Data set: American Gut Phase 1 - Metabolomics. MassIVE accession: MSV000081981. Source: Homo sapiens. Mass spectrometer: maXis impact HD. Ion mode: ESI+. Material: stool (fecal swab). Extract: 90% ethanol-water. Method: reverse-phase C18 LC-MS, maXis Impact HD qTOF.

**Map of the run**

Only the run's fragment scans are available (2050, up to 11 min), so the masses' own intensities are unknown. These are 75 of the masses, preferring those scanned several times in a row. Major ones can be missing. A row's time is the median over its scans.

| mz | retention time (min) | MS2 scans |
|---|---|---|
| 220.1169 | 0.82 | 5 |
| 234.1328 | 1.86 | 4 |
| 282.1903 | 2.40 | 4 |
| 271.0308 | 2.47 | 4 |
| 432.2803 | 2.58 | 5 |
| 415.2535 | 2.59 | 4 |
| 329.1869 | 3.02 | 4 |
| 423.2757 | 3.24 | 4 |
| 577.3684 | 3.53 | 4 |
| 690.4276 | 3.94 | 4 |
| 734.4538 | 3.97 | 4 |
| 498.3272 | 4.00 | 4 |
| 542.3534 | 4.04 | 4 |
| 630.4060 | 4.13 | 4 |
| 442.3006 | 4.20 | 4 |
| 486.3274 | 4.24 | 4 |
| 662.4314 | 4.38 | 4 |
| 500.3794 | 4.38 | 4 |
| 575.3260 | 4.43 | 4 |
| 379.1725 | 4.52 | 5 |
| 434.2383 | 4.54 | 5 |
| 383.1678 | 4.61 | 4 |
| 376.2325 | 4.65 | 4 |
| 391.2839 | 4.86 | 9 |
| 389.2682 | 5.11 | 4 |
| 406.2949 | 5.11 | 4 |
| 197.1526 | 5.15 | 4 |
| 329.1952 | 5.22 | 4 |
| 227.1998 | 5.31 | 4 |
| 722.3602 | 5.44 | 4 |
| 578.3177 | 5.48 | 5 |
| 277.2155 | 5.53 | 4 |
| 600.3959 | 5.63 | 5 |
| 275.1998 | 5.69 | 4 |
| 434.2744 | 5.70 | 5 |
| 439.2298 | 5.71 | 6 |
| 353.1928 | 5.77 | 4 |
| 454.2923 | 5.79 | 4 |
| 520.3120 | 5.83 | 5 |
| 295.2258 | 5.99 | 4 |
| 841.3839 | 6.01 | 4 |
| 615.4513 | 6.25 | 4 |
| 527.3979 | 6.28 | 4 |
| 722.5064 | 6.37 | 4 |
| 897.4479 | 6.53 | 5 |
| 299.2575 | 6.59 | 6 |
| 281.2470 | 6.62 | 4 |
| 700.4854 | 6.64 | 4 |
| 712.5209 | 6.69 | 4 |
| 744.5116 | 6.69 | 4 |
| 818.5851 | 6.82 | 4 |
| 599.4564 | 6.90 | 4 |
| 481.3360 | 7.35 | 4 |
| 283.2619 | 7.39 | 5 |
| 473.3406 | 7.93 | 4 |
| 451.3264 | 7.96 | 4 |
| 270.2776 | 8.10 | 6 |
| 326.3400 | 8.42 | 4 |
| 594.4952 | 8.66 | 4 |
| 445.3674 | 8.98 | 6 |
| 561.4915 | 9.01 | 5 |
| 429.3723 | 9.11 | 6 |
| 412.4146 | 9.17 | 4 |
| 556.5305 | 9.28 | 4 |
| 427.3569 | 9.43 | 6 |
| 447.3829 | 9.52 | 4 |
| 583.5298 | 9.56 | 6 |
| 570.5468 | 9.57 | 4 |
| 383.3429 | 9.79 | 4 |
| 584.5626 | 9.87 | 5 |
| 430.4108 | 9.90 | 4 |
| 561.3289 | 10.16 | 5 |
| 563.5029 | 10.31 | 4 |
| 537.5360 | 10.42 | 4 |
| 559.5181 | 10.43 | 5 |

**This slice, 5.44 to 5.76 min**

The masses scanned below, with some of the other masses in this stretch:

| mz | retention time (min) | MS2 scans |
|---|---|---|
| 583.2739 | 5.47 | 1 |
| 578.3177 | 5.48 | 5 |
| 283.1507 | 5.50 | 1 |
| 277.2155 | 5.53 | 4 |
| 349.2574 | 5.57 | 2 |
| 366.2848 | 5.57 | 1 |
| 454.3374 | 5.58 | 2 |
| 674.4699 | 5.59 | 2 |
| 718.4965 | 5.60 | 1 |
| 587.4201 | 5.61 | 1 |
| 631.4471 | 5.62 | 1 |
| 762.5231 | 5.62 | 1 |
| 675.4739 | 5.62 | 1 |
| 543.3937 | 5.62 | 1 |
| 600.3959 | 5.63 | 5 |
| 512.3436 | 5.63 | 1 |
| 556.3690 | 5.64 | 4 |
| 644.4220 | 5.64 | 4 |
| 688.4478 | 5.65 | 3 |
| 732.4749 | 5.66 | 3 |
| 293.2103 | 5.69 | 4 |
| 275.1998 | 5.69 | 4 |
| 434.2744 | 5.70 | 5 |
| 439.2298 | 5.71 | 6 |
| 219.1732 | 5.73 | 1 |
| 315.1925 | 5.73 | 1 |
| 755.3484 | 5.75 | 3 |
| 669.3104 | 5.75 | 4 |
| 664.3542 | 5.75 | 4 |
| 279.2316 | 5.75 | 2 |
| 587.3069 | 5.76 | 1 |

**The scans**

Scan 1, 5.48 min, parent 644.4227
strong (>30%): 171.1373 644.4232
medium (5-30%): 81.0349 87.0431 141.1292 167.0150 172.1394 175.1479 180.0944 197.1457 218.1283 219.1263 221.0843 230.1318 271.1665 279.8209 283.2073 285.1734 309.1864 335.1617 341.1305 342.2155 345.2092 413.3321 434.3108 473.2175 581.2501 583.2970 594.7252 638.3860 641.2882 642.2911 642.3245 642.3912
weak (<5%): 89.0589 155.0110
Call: Small ions: 171.1373 C10H19O2+, 87.0431 C4H7O2+.

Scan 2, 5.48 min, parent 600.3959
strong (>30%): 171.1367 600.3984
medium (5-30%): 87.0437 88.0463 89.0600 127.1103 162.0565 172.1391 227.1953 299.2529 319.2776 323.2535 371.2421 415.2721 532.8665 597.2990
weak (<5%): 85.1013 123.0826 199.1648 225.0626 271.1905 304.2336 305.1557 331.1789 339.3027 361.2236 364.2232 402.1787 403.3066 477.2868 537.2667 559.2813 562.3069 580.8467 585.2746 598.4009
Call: Small ions: 89.0600 C4H9O2+, 87.0437 C4H7O2+.

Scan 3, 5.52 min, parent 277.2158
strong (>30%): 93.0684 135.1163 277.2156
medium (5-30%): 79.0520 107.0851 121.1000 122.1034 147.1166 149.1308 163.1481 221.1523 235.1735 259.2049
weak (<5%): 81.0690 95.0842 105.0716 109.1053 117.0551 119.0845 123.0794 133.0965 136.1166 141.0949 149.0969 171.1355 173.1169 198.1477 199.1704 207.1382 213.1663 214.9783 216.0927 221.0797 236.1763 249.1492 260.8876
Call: Assigned product ions: 259.2049 C18H27O+, 149.1308 C11H17+, 135.1163 C10H15+, 121.1000 C9H13+, 107.0851 C8H11+, 93.0684 C7H9+. Composition C18H29O2+; not identified further. (p = 1.00)

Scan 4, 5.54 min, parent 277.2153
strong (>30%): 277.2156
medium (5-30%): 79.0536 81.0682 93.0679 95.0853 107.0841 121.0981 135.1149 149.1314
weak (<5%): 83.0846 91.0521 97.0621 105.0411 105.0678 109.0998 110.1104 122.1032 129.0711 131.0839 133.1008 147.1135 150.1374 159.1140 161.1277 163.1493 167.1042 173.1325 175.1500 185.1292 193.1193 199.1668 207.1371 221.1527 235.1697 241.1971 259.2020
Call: Losses from the precursor: H2O to 259.2020, C4H8 to 221.1527, C6H6 to 199.1668. Fragment formulas: 149.1314 C11H17+, 135.1149 C10H15+, 107.0841 C8H11+, 79.0536 C6H7+. Composition C18H29O2+; not identified further. (p = 1.00)

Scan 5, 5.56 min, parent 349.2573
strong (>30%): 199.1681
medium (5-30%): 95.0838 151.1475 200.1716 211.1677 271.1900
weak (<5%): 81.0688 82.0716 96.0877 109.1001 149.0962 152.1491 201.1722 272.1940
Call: Peaks explained: 271.1900 C15H27O4+, 199.1681 C12H23O2+, 151.1475 C11H19+, 95.0838 C7H11+, 81.0688 C6H9+. [M+H]+ of C18H36O6, probably 2-[2-[2-(2-hydroxyethoxy)ethoxy]ethoxy]ethyl decanoate, CCCCCCCCCC(=O)OCCOCCOCCOCCO. (p = 0.71). Likely class: Fatty Acyls.
Chance of each structure for C18H36O6 [M+H]+:
- 2-[2-[2-(2-hydroxyethoxy)ethoxy]ethoxy]ethyl decanoate, CCCCCCCCCC(=O)OCCOCCOCCOCCO 0.71
- something else 0.29

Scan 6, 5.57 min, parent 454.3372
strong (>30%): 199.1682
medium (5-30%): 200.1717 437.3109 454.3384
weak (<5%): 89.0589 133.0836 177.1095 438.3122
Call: [M+NH4]+ of C22H44O8, probably CCCCCCCCCC(=O)OCCOCCOCCOCCOCCOCCO. (p = 0.77).
Chance of each structure for C22H44O8 [M+NH4]+:
- CCCCCCCCCC(=O)OCCOCCOCCOCCOCCOCCO 0.77
- something else 0.23

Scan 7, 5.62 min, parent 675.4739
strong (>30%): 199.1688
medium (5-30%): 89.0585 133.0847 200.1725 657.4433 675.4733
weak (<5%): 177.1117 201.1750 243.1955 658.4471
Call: Ion formula probably C32H68NO13+. The selected precursor is its M+1 isotope peak. (p = 0.64)

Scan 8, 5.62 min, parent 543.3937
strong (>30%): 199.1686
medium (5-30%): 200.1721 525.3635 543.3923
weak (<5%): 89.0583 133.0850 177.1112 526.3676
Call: Tentatively 2-Nonylquinolin-4(1h)-One, CCCCCCCCCc1cc(=O)c2ccccc2[nH]1 or a related isomer (C18H25NO, [2M+H]+). Another ion of the same compound would help confirm this. (p = 0.58)

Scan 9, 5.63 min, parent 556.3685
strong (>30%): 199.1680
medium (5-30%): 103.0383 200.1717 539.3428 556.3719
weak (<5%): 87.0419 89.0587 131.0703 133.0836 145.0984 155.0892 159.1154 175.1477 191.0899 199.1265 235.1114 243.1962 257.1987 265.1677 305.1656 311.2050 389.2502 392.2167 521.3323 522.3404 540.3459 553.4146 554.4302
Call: Assigned ions: 199.1680 C12H23O2+, 103.0383 C4H7O3+. [M+NH4]+ of C26H50O11, probably CCCCCCCCCC(=O)OCCOCCOCCOCCOCCOCCOCCOCC(=O)O. (p = 0.77).
Chance of each structure for C26H50O11 [M+NH4]+:
- CCCCCCCCCC(=O)OCCOCCOCCOCCOCCOCCOCCOCC(=O)O 0.77
- something else 0.23

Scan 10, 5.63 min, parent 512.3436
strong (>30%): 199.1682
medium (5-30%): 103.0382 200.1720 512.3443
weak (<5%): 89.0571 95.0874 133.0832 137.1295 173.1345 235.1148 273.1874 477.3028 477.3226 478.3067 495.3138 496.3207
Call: Assigned product ions: 199.1682 C12H23O2+, 103.0382 C4H7O3+. [M+NH4]+ of C24H46O10; best candidate, uncertain: CCCCCCCCCC(=O)OCCOCCOCCOCCOCCOCCOCC(=O)O. (p = 0.62).
Chance of each structure for C24H46O10 [M+NH4]+:
- CCCCCCCCCC(=O)OCCOCCOCCOCCOCCOCCOCC(=O)O 0.62
- something else 0.38

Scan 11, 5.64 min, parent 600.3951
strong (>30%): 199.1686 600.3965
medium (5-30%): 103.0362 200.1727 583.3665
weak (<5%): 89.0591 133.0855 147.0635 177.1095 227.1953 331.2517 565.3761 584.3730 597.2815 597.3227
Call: No confident match or formula.

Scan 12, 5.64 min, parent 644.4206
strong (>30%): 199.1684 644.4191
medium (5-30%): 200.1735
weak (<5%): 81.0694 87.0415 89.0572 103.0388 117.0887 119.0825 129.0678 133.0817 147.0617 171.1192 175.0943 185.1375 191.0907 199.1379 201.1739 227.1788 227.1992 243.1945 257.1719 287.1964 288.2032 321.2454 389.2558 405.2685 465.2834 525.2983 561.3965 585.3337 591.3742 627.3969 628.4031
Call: Ion formula probably C30H62NO13+. A better scan would help confirm this. (p = 0.86)

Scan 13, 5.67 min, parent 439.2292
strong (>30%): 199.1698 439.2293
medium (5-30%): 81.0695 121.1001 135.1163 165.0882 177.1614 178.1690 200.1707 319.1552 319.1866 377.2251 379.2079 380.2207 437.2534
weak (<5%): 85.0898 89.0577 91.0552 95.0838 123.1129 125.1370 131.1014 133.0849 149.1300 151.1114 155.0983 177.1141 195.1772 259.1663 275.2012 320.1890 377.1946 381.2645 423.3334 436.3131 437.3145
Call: Losses from the precursor: C2H4O2 to 379.2079. Peaks explained: 377.2251 C20H34NaO5+, 177.1614 C13H21+, 165.0882 C8H14NaO2+, 135.1163 C10H15+, 121.1001 C9H13+, 81.0695 C6H9+. Likely formula C21H36O8 ([M+Na]+, ion C21H36NaO8+).

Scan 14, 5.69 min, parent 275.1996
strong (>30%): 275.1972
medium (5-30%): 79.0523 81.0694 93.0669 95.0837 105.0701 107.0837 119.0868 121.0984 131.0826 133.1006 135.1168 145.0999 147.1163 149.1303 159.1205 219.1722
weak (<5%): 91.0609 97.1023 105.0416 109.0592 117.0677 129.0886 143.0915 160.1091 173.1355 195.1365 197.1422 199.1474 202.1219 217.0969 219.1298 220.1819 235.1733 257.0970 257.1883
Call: Losses from the precursor: H2O to 257.1883. Fragment formulas: 219.1722 C15H23O+, 147.1163 C11H15+, 133.1006 C10H13+. Composition C18H27O2+; not identified further.

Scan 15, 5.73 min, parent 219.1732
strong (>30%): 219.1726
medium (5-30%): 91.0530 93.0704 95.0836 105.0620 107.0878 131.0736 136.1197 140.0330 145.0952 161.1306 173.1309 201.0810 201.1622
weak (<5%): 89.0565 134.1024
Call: Losses from the precursor: H2O to 201.1622, C2H6O to 173.1309. Fragments: 201.1622 C15H21+, 173.1309 C13H17+, 91.0530 C7H7+. Composition C15H23O+; not identified further.

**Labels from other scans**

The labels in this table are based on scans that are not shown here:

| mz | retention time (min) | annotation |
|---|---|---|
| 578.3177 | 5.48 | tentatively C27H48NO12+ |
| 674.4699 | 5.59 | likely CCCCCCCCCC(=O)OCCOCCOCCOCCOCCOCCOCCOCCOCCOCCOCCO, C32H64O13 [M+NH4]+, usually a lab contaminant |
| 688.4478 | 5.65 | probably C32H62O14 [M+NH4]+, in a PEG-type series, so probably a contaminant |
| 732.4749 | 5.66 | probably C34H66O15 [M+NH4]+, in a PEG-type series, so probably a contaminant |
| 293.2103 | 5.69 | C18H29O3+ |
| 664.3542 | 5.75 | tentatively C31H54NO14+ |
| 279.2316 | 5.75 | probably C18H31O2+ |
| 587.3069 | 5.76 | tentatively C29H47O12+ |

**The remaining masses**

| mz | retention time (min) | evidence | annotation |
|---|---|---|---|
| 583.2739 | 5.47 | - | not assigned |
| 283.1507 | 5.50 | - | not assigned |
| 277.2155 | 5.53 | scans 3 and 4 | C18H29O2+ |
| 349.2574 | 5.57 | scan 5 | likely 2-[2-[2-(2-hydroxyethoxy)ethoxy]ethoxy]ethyl decanoate, C18H36O6 [M+H]+, usually a lab contaminant |
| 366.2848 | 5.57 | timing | probably [M+NH4]+ of the molecule that gives 349.2574 (C18H36O6), usually a lab contaminant |
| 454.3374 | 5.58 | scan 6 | likely CCCCCCCCCC(=O)OCCOCCOCCOCCOCCOCCO, C22H44O8 [M+NH4]+, usually a lab contaminant |
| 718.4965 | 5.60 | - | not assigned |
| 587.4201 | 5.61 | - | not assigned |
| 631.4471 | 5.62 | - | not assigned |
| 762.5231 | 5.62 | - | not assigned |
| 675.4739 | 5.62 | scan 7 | perhaps an isotope peak of C32H68NO13+ |
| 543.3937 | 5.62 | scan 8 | tentatively 2-Nonylquinolin-4(1h)-One or an isomer, C18H25NO [2M+H]+ |
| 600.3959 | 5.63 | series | probably a PEG-type polymer or detergent, in a series with steps of C2H4O |
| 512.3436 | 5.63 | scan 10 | tentatively CCCCCCCCCC(=O)OCCOCCOCCOCCOCCOCCOCC(=O)O, C24H46O10 [M+NH4]+, usually a lab contaminant |
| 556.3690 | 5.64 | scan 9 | likely CCCCCCCCCC(=O)OCCOCCOCCOCCOCCOCCOCCOCC(=O)O, C26H50O11 [M+NH4]+, usually a lab contaminant |
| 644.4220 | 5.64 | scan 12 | tentatively C30H62NO13+, in a PEG-type series, so probably a contaminant |
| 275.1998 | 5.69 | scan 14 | probably C18H27O2+ |
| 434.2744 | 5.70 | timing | probably [M+NH4]+ of the molecule that gives 439.2298 (C21H36O8) |
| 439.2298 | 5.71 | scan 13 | probably C21H36O8 [M+Na]+ |
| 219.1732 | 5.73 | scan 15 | probably C15H23O+ |
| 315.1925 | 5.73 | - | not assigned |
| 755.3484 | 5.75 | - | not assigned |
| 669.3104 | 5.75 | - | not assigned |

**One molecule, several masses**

- At 5.57 min, 2 masses probably come from one molecule, likely 2-[2-[2-(2-hydroxyethoxy)ethoxy]ethoxy]ethyl decanoate (C18H36O6), usually a lab contaminant: 349.2574 [M+H]+ and 366.2848 [M+NH4]+.
- At 5.71 min, 2 masses probably come from one molecule, C21H36O8: 439.2298 [M+Na]+ and 434.2744 [M+NH4]+.